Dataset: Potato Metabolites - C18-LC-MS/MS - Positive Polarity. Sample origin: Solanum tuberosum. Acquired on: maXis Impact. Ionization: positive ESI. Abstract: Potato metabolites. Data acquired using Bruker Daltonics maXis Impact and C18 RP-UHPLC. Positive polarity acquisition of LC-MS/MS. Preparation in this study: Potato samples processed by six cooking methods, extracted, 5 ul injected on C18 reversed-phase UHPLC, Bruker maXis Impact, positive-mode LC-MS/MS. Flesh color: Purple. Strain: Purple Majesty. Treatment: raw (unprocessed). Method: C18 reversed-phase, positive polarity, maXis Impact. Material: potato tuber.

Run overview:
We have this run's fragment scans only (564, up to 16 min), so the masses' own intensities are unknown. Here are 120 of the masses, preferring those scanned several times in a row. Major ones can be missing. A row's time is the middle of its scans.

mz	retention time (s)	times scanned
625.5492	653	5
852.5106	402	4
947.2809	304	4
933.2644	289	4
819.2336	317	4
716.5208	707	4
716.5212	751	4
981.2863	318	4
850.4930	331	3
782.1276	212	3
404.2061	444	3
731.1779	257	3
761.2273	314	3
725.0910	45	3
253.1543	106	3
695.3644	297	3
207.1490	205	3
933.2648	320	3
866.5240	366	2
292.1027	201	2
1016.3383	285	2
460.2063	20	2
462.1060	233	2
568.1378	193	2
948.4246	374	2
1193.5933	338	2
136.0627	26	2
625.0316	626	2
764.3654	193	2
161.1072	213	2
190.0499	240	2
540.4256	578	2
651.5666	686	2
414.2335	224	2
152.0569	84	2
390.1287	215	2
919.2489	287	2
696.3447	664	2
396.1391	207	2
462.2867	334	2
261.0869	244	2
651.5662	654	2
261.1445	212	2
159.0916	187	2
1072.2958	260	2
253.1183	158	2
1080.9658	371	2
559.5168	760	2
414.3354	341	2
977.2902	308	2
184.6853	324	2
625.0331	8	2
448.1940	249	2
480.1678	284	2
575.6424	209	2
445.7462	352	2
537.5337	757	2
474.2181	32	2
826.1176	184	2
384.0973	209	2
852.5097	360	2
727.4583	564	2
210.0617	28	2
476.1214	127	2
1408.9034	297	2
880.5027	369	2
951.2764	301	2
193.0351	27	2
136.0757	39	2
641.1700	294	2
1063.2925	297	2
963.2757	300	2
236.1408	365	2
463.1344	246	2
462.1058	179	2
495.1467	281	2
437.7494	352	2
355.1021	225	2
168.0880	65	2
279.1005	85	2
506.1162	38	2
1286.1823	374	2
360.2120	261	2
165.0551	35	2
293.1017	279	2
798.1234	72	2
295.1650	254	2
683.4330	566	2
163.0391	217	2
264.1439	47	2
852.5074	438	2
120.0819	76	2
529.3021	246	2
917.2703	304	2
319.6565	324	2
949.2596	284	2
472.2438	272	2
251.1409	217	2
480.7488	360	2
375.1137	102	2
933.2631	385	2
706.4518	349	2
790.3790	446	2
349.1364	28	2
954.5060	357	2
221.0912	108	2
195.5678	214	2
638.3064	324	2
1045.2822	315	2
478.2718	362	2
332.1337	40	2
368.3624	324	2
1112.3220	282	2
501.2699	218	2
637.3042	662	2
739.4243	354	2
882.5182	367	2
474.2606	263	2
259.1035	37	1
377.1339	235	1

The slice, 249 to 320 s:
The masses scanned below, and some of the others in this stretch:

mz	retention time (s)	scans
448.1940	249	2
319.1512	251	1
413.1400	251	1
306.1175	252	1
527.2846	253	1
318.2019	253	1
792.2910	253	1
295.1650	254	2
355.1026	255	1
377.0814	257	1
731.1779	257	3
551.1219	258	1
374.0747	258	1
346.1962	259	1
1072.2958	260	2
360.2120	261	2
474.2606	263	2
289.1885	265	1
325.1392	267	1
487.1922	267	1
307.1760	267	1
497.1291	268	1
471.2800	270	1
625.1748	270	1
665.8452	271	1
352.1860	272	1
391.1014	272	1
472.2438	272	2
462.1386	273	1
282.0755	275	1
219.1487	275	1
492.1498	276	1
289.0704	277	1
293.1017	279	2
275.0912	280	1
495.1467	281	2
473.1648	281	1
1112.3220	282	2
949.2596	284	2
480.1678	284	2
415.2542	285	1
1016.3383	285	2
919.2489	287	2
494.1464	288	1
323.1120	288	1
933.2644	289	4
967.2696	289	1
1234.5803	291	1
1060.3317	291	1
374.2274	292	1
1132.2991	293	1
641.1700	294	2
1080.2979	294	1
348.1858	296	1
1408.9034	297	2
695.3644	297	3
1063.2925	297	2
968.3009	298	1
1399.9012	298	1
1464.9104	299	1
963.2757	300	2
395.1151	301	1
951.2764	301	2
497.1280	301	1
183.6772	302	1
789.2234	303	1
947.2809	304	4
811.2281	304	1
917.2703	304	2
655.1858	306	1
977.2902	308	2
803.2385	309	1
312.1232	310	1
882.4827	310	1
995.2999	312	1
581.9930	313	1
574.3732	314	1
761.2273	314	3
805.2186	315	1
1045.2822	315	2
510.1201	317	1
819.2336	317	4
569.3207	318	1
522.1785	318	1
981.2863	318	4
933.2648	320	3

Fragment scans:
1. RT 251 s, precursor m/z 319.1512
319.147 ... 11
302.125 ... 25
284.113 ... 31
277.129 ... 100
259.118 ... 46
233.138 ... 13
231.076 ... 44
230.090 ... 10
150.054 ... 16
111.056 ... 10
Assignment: Ion formula probably C14H19N6O3+. This scan alone may not settle the call. Confidence 0.72.
Fragment ions: 302.125 C14H16N5O3+ (loss of NH3); 284.113 C14H14N5O2+ (loss of H2O + NH3); 277.129 C13H17N4O3+ (loss of CH2N2); 259.118 C13H15N4O2+ (loss of CH4N2O); 233.138 C12H17N4O+ (loss of C2H2N2O2); 231.076 C12H11N2O3+ (loss of C2H8N4); 150.054 C8H8NO2+ (loss of C6H11N5O); 111.056 C5H7N2O+

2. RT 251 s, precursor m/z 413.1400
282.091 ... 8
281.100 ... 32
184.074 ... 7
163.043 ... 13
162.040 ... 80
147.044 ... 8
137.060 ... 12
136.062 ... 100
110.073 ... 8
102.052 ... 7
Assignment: [M+H]+ of C15H20N6O8, probably N6-Threonylcarbamoyladenosine, CC(O)C(NC(=O)Nc1ncnc2c1ncn2C1OC(CO)C(O)C1O)C(=O)O. Confidence 0.79.
Structure candidates for C15H20N6O8 [M+H]+, most likely first: N6-Threonylcarbamoyladenosine, CC(O)C(NC(=O)Nc1ncnc2c1ncn2C1OC(CO)C(O)C1O)C(=O)O: 79%; other: 21%
Fragment ions: 281.100 C10H13N6O4+ (loss of C5H8O4); 147.044 C9H7O2+; 137.060 C8H9O2+; 136.062 C5H6N5+ protonated adenine

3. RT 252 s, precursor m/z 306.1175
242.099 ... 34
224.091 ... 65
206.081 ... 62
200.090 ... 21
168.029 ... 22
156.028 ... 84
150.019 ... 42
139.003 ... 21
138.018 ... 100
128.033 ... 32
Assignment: Ion C12H20NO8+, likely [M+H]+ of C12H19NO8; structure open. Confidence 0.97.
Structure candidates for C12H19NO8 [M+H]+, most likely first: CC(C)CC(NC(=O)C(O)(CC(=O)O)CC(=O)O)C(=O)O (in silico): 6%; CCC(C)C(NC(=O)C(O)(CC(=O)O)CC(=O)O)C(=O)O (in silico): 4%; other: 90%
Fragment ions: 224.091 C11H14NO4+; 206.081 C11H12NO3+; 168.029 C7H6NO4+; 150.019 C7H4NO3+; 138.018 C6H4NO3+

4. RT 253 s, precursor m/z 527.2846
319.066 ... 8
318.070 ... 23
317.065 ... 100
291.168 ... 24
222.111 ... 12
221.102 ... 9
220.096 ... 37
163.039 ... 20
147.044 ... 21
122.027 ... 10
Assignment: Ion C28H39N4O6+, likely [M+H]+ of C28H38N4O6; structure open. Confidence 0.85.
Structure candidates for C28H38N4O6 [M+H]+, most likely first: O=C(C=Cc1ccc(O)c(O)c1)NCCCNCCCCNCCCNC(=O)C=Cc1ccc(O)c(O)c1: 47%; NCCCN(CCCCN(CCCN)C(=O)C=Cc1ccc(O)c(O)c1)C(=O)C=Cc1ccc(O)c(O)c1: 17%; other: 36%
Fragment ions: 319.066 C13H11N4O6+; 317.065 C14H11N3O6+•; 222.111 C12H16NO3+; 220.096 C12H14NO3+; 163.039 C9H7O3+; 147.044 C9H7O2+

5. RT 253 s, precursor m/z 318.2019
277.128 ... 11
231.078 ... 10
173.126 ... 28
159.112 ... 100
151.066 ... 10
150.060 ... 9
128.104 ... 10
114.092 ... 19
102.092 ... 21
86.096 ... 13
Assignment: Ion formula probably C14H28N3O5+. Confidence 0.53.
Structure candidates for C14H27N3O5 [M+H]+, most likely first: Ser-Val-Leu, CC(C)CC(NC(=O)C(NC(=O)C(N)CO)C(C)C)C(=O)O: 10%; Ser-Val-Ile, CCC(C)C(NC(=O)C(NC(=O)C(N)CO)C(C)C)C(=O)O: 6%; Val-Ser-Ile, CCC(C)C(NC(=O)C(CO)NC(=O)C(N)C(C)C)C(=O)O: 5%; Leu-Ser-Val, CC(C)CC(N)C(=O)NC(CO)C(=O)NC(C(=O)O)C(C)C: 4%; other: 75%
Fragment ions: 159.112 C7H15N2O2+ (loss of C7H13NO3); 114.092 C6H12NO+; 102.092 C5H12NO+; 86.096 C5H12N+

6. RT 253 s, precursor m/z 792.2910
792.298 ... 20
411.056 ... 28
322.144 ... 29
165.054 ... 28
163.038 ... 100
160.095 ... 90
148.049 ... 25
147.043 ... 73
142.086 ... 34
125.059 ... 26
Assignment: Ion formula probably C34H50NO20+. This scan alone may not settle the call. Confidence 0.66.
Fragment ions: 792.298 precursor; 411.056 C17H15O12+; 322.144 C20H20NO3+; 165.054 C9H9O3+; 163.038 C9H7O3+; 147.043 C9H7O2+; 142.086 C7H12NO2+; 125.059 C7H9O2+

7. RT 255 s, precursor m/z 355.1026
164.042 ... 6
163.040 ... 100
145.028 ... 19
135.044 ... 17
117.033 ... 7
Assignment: [M+H]+ of Chlorogenic Acid (C16H18O9); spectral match. O=C(C=Cc1ccc(O)c(O)c1)OC1CC(O)(C(=O)O)CC(O)C1O The isomer Cryptochlorogenic acid (O=C(C=Cc1ccc(O)c(O)c1)OC1C(O)CC(O)(C(=O)O)CC1O) fits about as well.
Fragment ions: 163.040 C9H7O3+ (loss of C7H12O6); 145.028 C9H5O2+; 135.044 C8H7O2+; 117.033 C8H5O+

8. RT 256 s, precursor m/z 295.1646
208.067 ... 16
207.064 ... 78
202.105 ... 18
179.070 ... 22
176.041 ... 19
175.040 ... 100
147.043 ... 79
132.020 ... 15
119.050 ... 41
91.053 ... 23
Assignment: Ion C15H23N2O4+, likely [M+H]+ of C15H22N2O4; structure open. This scan alone may not settle the call. Confidence 0.77.
Fragment ions: 207.064 C11H11O4+ (loss of C4H12N2); 179.070 C10H11O3+ (loss of C5H12N2O); 147.043 C9H7O2+ (loss of C6H16N2O2); 119.050 C8H7O+ (loss of C7H16N2O3)

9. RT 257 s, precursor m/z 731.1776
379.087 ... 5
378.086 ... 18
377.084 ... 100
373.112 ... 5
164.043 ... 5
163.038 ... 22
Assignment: Appears at about the same time as scan 7, and together they fit one molecule, C16H18O9, as [M+H]+ there and [2M+Na]+ here. So this ion is probably C32H36NaO18+.
Fragment ions: 377.084 C16H18NaO9+; 163.038 C9H7O3+

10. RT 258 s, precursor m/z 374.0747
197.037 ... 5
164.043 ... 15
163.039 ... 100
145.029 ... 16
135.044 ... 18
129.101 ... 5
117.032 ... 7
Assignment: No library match. Candidate ion formulas, none certain: C13H17N3O8P+ 0.41.

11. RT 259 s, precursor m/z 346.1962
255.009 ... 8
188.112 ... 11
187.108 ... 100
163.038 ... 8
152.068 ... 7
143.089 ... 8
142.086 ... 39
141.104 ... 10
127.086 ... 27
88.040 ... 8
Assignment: Ion C15H28N3O6+, likely [M+H]+ of C15H27N3O6; structure open. Confidence 0.94.
Structure candidates for C15H27N3O6 [M+H]+, most likely first: Asp-Val-Leu, CC(C)CC(NC(=O)C(NC(=O)C(N)CC(=O)O)C(C)C)C(=O)O: 17%; Asp-Val-Ile, CCC(C)C(NC(=O)C(NC(=O)C(N)CC(=O)O)C(C)C)C(=O)O: 8%; other: 75%
Fragment ions: 187.108 C8H15N2O3+ (loss of C7H13NO3); 163.038 C9H7O3+; 142.086 C7H12NO2+; 127.086 C6H11N2O+

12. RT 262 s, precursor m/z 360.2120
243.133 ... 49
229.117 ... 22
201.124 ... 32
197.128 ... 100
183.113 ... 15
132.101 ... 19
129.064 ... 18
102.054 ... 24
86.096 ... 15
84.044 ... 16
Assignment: Ion C16H30N3O6+, likely [M+H]+ of C16H29N3O6; structure open. Confidence 1.00.
Structure candidates for C16H29N3O6 [M+H]+, most likely first: Glu-Ile-Val, CCC(C)C(NC(=O)C(N)CCC(=O)O)C(=O)NC(C(=O)O)C(C)C: 6%; Glu-Val-Leu, CC(C)CC(NC(=O)C(NC(=O)C(N)CCC(=O)O)C(C)C)C(=O)O: 5%; Glu-Leu-Val, CC(C)CC(NC(=O)C(N)CCC(=O)O)C(=O)NC(C(=O)O)C(C)C: 4%; Val-Glu-Leu, CC(C)CC(NC(=O)C(CCC(=O)O)NC(=O)C(N)C(C)C)C(=O)O: 3%; Val-Glu-Ile, CCC(C)C(NC(=O)C(CCC(=O)O)NC(=O)C(N)C(C)C)C(=O)O: 3%; other: 79%
Fragment ions: 243.133 C11H19N2O4+ (loss of C5H11NO2); 229.117 C10H17N2O4+ (loss of C6H13NO2); 201.124 C9H17N2O3+ (loss of C7H13NO3); 197.128 C10H17N2O2+ (loss of C6H13NO4); 183.113 C9H15N2O2+ (loss of C7H15NO4); 132.101 C6H14NO2+; 102.054 C4H8NO2+; 86.096 C5H12N+; 84.044 C4H6NO+

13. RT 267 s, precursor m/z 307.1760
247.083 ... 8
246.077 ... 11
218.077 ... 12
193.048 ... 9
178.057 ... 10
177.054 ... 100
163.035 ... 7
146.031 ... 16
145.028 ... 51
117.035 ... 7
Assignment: Ion C15H23N4O3+, likely [M+H]+ of C15H22N4O3; structure open. Confidence 0.89. Class: Cinnamic acids and derivatives.
Structure candidates for C15H22N4O3 [M+H]+, most likely first: Feruloyl agmatine, COc1cc(C=CC(=O)NCCCCNC(=N)N)ccc1O: 10%; other: 90%
Fragment ions: 177.054 C10H9O3+ (loss of C5H14N4); 145.028 C9H5O2+ (loss of C6H18N4O)

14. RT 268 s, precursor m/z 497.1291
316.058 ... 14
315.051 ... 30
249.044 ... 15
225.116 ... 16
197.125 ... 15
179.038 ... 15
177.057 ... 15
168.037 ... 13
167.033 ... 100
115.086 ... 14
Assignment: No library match. No formula scored well. Fragments with one fitting formula: 115.086 C5H11N2O+.

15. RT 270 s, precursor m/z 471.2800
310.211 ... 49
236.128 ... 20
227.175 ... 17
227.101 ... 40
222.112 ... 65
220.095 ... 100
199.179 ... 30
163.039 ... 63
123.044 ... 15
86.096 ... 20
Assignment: Ion C22H39N4O7+, likely [M+H]+ of C22H38N4O7; structure open. Confidence 0.92.
Structure candidates for C22H38N4O7 [M+H]+, most likely first: CC(C)CC(N)C(=O)NC(CC(C)C)C(=O)NC(CCC(=O)O)C(=O)N1CCCC1C(=O)O (in silico): 4%; CCC(C)C(NC(=O)C(N)CC(C)C)C(=O)NC(CCC(=O)O)C(=O)N1CCCC1C(=O)O (in silico): 4%; CCC(C)C(N)C(=O)NC(CC(C)C)C(=O)NC(CCC(=O)O)C(=O)N1CCCC1C(=O)O (in silico): 3%; other: 89%
Fragment ions: 310.211 C16H28N3O3+ (loss of C6H11NO4); 236.128 C13H18NO3+; 227.175 C12H23N2O2+; 222.112 C12H16NO3+; 199.179 C11H23N2O+; 163.039 C9H7O3+; 123.044 C7H7O2+; 86.096 C5H12N+

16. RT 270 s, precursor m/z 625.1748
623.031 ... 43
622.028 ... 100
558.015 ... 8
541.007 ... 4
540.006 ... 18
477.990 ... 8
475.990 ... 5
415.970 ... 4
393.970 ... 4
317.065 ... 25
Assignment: Ion formula C28H33O16+; adduct and structure open. Much of the strong signal is not assigned to this ion.

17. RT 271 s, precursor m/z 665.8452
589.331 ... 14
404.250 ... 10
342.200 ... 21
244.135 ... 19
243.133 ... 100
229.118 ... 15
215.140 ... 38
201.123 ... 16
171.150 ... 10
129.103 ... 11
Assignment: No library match. No formula scored well. Fragments with one fitting formula: 171.150 C9H19N2O+, 129.103 C6H13N2O+.

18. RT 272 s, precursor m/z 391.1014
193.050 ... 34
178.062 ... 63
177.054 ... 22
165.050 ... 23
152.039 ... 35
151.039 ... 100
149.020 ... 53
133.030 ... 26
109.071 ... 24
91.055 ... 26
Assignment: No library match. No formula scored well. Fragments with one fitting formula: 91.055 C7H7+. Possible markers: 91.055 (benzyl or tropylium).

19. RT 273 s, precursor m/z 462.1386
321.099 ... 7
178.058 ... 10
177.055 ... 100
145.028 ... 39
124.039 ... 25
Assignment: Ion C22H24NO10+, likely [M+H]+ of C22H23NO10; structure open. Confidence 0.94.
Structure candidates for C22H23NO10 [M+H]+, most likely first: COc1cc(C=CC(=O)OCC2OC(OC(=O)c3cccnc3)C(O)C(O)C2O)ccc1O (in silico): 10%; COc1cc(C=CC(=O)OCC2OC([n+]3cccc(C(=O)[O-])c3)C(O)C(O)C2O)ccc1O (in silico): 6%; other: 84%
Fragment ions: 177.055 C10H9O3+; 145.028 C9H5O2+; 124.039 C6H6NO2+

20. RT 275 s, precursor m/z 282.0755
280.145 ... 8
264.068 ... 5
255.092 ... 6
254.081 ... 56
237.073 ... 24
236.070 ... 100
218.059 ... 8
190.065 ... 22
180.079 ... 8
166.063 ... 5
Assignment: Ion C16H12NO4+, likely [M+H]+ of C16H11NO4; structure open. Confidence 0.93.
Structure candidates for C16H11NO4 [M+H]+, most likely first: 8-hydroxy-4-oxo-5-phenyl-1H-quinoline-2-carboxylic acid, O=C(O)c1cc(=O)c2c(-c3ccccc3)ccc(O)c2[nH]1: 7%; 4-oxo-8-phenoxy-1H-quinoline-2-carboxylic acid, O=C(O)c1cc(=O)c2cccc(Oc3ccccc3)c2[nH]1: 4%; other: 89%
Fragment ions: 254.081 C15H12NO3+ (loss of CO); 236.070 C15H10NO2+ (loss of CH2O2); 218.059 C15H8NO+ (loss of CH2O2 + H2O); 190.065 C14H8N+ (loss of C2H4O4)

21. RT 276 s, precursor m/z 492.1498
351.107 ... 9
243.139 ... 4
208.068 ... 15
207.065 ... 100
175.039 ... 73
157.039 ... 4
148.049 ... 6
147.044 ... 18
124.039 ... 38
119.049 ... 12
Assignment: Ion C23H26NO11+, likely [M+H]+ of C23H25NO11; structure open. Confidence 0.93.
Structure candidates for C23H25NO11 [M+H]+, most likely first: COc1cc(C=CC(=O)OCC2OC(OC(=O)c3cccnc3)C(O)C(O)C2O)cc(OC)c1O (in silico): 21%; other: 79%
Fragment ions: 351.107 C17H19O8+ (loss of C6H7NO3); 243.139 C16H19O2+; 207.065 C11H11O4+; 175.039 C10H7O3+; 147.044 C9H7O2+; 124.039 C6H6NO2+; 119.049 C8H7O+

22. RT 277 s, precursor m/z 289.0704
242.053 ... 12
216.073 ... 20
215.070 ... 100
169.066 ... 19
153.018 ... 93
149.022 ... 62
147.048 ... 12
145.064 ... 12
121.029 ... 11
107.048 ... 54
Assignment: Ion formula probably C15H13O6+. This ion alone may not settle the call. Confidence 0.89.
Fragment ions: 215.070 C13H11O3+ (loss of C2H2O3); 153.018 C7H5O4+ (loss of C8H8O2); 149.022 C8H5O3+ (loss of C7H8O3); 121.029 C7H5O2+ (loss of C8H8O4)

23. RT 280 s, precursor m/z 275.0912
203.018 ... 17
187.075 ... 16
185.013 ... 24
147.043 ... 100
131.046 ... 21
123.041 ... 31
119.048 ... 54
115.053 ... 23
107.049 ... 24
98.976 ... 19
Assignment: Ion formula C15H15O5+; adduct and structure open. Confidence 0.98.
Fragment ions: 187.075 C12H11O2+ (loss of C3H4O3); 147.043 C9H7O2+ (loss of C6H8O3); 119.048 C8H7O+ (loss of C7H8O4); 115.053 C9H7+ (loss of C6H8O5); 107.049 C7H7O+ (loss of C8H8O4)

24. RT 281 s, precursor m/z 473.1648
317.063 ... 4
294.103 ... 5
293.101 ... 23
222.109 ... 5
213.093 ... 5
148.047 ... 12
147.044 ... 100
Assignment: Ion C21H29O12+, likely [M+H]+ of C21H28O12; structure open. Confidence 0.90.
Structure candidates for C21H28O12 [M+H]+, most likely first: CC1OC(OCC2OC(O)C(O)C(O)C2O)C(O)C(O)C1OC(=O)C=Cc1ccc(O)cc1 (in silico): 10%; CC1OC(OCC2OC(O)C(O)C(O)C2O)C(OC(=O)C=Cc2ccc(O)cc2)C(O)C1O (in silico): 5%; other: 85%
Fragment ions: 293.101 C15H17O6+ (loss of C6H12O6); 147.044 C9H7O2+

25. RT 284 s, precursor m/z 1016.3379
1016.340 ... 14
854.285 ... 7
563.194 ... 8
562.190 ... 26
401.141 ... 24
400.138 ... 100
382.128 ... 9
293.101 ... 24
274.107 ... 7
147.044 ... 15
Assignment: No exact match. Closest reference: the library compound, COc1cc(-c2[o+]c3cccc(OC4OC(CO)C(O)C(O)C4O)c3cc2OC2OC(COC3OC(C)C(OC(=O)C=Cc4ccc(O)cc4)C(O)C3O)C(O)C(O)C2O)cc(O)c1O ([M]+ 917.2710), shifted by +99.0684 (+C5H9NO). (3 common, 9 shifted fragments) That gives C48H58NO23+. The link is tentative.
Fragment ions: 1016.340 precursor; 854.285 C42H48NO18+ (loss of C6H10O5); 562.190 C27H32NO12+; 400.138 C21H22NO7+; 293.101 C15H17O6+; 147.044 C9H7O2+

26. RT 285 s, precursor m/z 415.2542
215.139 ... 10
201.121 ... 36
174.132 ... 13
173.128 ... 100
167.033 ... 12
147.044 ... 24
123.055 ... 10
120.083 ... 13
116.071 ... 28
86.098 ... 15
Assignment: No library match. No formula scored well. Fragments with one fitting formula: 116.071 C5H10NO2+.

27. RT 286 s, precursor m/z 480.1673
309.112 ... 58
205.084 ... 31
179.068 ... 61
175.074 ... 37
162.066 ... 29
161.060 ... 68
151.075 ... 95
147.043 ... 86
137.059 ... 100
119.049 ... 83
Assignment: Ion C23H30NO8S+, likely [M+H]+ of C23H29NO8S; structure open. Confidence 0.77.
Structure candidates for C23H29NO8S [M+H]+, most likely first: COc1cc(C(SCC(N)C(=O)O)C(CO)Oc2ccc(C=CCO)cc2OC)ccc1O (in silico): 16%; other: 84%
Fragment ions: 309.112 C19H17O4+; 175.074 C11H11O2+; 161.060 C10H9O2+; 151.075 C9H11O2+; 137.059 C8H9O2+; 119.049 C8H7O+

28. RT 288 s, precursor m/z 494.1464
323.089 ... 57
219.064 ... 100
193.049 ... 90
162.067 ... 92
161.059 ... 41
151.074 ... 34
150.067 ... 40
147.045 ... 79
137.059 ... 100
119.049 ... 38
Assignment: Ion formula probably C23H28NO9S+. Confidence 0.78.
Fragment ions: 193.049 C10H9O4+; 162.067 C10H10O2+•; 161.059 C10H9O2+; 151.074 C9H11O2+; 150.067 C9H10O2+•; 147.045 C9H7O2+; 137.059 C8H9O2+; 119.049 C8H7O+

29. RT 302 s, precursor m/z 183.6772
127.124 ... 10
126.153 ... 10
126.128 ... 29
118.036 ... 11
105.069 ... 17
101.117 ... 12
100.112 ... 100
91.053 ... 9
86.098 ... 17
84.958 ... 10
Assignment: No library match. No formula scored well.

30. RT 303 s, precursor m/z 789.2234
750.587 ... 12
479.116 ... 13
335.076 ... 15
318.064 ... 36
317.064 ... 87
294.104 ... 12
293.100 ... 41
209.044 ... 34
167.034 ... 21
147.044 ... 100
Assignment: Ion C37H41O19+, likely [M+H]+ of C37H40O19; structure open. Confidence 0.92.
Fragment ions: 479.116 C22H23O12+; 335.076 C16H15O8+; 317.064 C16H13O7+; 209.044 C10H9O5+; 167.034 C8H7O4+; 147.044 C9H7O2+

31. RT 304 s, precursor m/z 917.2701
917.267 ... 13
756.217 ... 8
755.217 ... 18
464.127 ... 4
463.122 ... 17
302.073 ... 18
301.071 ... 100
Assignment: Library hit: COc1cc(-c2[o+]c3cccc(OC4OC(CO)C(O)C(O)C4O)c3cc2OC2OC(COC3OC(C)C(OC(=O)C=Cc4ccc(O)cc4)C(O)C3O)C(O)C(O)C2O)cc(O)c1O; C43H49O22; [M]+. Regioisomers cannot be ruled out by MS2.
Fragment ions: 917.267 precursor; 755.217 C37H39O17+ (loss of C6H10O5); 463.122 C22H23O11+; 301.071 C16H13O6+

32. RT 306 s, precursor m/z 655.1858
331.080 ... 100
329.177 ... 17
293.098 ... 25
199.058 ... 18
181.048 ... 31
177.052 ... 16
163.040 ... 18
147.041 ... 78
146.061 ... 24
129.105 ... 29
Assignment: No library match. No formula scored well. Losses from the precursor: C12H20O10 to 331.080.

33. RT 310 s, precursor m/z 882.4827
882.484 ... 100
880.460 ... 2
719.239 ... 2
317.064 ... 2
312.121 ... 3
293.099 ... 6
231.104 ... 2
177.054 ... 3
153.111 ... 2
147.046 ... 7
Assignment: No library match. No formula scored well.

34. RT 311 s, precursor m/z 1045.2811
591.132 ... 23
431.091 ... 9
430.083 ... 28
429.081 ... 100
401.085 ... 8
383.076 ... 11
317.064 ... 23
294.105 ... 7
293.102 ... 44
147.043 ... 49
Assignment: Ion formula C48H53O26+; adduct and structure open. Confidence 0.99. Class: Flavonoids.
Fragment ions: 431.091 C28H15O5+; 429.081 C21H17O10+; 401.085 C20H17O9+; 383.076 C20H15O8+; 317.064 C16H13O7+; 293.102 C15H17O6+; 147.043 C9H7O2+

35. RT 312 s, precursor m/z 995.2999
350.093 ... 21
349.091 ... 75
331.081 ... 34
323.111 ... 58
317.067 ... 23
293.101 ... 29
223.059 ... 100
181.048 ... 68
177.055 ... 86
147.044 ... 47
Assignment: Ion formula probably C45H55O25+. Confidence 0.56.
Fragment ions: 349.091 C17H17O8+; 331.081 C17H15O7+; 323.111 C16H19O7+; 317.067 C16H13O7+; 293.101 C15H17O6+; 223.059 C11H11O5+; 177.055 C10H9O3+; 147.044 C9H7O2+

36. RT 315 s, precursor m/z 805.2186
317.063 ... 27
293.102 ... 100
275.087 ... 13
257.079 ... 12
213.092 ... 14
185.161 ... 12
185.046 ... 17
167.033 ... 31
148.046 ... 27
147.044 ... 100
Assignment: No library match. No formula scored well.

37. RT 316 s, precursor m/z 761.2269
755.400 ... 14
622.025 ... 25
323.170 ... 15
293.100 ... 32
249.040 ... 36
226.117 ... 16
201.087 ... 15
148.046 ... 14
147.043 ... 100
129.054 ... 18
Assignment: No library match. No formula scored well.

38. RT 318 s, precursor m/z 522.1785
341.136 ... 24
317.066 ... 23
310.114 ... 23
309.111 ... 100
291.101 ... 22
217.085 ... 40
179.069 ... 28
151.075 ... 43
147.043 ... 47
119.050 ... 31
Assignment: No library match. No formula scored well.

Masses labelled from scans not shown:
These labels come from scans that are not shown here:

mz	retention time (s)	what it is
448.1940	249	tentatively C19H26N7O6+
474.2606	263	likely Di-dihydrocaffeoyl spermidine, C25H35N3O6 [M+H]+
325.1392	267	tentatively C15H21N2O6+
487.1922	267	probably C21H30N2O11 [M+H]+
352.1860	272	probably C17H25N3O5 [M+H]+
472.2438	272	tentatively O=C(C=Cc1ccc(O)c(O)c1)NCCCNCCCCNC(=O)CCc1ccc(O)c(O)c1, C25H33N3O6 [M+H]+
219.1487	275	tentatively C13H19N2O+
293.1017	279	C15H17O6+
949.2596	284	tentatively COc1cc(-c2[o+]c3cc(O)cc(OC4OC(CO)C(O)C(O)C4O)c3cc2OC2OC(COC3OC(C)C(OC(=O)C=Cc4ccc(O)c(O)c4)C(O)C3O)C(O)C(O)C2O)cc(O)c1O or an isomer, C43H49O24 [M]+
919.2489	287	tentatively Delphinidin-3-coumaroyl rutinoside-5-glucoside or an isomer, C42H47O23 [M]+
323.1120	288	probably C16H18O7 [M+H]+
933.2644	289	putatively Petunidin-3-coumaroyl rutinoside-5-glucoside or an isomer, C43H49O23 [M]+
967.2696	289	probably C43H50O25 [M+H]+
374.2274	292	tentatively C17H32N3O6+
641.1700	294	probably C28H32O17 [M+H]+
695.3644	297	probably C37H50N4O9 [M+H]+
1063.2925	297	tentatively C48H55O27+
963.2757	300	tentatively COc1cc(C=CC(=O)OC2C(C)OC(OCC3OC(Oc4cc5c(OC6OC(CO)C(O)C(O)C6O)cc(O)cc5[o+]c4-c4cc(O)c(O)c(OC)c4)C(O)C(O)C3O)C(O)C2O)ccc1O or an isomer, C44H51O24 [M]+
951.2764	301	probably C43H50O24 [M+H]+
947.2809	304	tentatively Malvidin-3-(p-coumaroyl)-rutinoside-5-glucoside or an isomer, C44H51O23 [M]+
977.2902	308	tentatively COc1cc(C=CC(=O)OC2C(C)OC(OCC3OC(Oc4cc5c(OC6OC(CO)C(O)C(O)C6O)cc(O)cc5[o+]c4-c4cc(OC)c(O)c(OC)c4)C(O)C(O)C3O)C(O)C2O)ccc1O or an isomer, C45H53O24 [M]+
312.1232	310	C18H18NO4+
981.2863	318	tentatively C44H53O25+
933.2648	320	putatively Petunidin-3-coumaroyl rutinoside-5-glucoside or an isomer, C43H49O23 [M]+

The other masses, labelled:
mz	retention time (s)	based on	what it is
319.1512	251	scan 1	tentatively C14H19N6O3+
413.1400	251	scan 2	likely N6-Threonylcarbamoyladenosine, C15H20N6O8 [M+H]+
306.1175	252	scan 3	probably C12H19NO8 [M+H]+
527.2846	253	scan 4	probably C28H38N4O6 [M+H]+
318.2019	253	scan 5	tentatively C14H28N3O5+
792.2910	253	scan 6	tentatively C34H50NO20+
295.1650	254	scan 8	probably C15H22N2O4 [M+H]+
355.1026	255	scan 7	putatively Chlorogenic Acid or an isomer, C16H18O9 [M+H]+
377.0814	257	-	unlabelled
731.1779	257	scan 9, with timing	probably [2M+Na]+ of the molecule that gives 355.1026 (putatively Chlorogenic Acid or an isomer)
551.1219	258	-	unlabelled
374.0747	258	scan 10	unlabelled
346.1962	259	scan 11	probably C15H27N3O6 [M+H]+
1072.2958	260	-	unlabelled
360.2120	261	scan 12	probably C16H29N3O6 [M+H]+
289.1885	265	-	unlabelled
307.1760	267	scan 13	probably C15H22N4O3 [M+H]+
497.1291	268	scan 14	unlabelled
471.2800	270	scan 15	probably C22H38N4O7 [M+H]+
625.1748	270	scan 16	probably C28H33O16+ (the spectrum may be mixed)
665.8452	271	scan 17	unlabelled
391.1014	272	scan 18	unlabelled
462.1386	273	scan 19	probably C22H23NO10 [M+H]+
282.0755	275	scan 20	probably C16H11NO4 [M+H]+
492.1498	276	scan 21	probably C23H25NO11 [M+H]+
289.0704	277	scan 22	tentatively C15H13O6+
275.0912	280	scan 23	C15H15O5+
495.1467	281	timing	probably [M+Na]+ of the molecule that gives 473.1648 (C21H28O12)
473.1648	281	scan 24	probably C21H28O12 [M+H]+
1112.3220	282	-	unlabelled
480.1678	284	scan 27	probably C23H29NO8S [M+H]+
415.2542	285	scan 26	unlabelled
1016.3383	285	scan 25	C48H58NO23+
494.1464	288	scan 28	tentatively C23H28NO9S+
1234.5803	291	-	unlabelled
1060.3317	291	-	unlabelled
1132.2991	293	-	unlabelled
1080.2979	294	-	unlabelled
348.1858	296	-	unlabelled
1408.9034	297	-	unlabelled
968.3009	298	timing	probably [M+NH4]+ of the molecule that gives 951.2764 (C43H50O24)
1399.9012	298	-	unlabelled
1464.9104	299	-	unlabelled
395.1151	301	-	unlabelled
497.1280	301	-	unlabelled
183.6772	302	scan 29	unlabelled
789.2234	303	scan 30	probably C37H40O19 [M+H]+
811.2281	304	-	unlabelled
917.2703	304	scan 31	putatively COc1cc(-c2[o+]c3cccc(OC4OC(CO)C(O)C(O)C4O)c3cc2OC2OC(COC3OC(C)C(OC(=O)C=Cc4ccc(O)cc4)C(O)C3O)C(O)C(O)C2O)cc(O)c1O or an isomer, C43H49O22 [M]+
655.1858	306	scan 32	unlabelled
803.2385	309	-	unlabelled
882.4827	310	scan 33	unlabelled
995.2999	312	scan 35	tentatively C45H55O25+
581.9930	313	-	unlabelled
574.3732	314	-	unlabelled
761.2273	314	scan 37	unlabelled
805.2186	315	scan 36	unlabelled
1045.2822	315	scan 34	C48H53O26+
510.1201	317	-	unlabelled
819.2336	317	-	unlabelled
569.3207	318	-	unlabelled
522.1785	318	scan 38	unlabelled

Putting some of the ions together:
- At 255 s, 2 masses probably come from one molecule, putatively Chlorogenic Acid or an isomer (C16H18O9): 355.1026 [M+H]+ and 731.1779 [2M+Na]+.
- At 281 s, 2 masses probably come from one molecule, C21H28O12: 473.1648 [M+H]+ and 495.1467 [M+Na]+.
- At 301 s, 2 masses probably come from one molecule, C43H50O24: 951.2764 [M+H]+ and 968.3009 [M+NH4]+.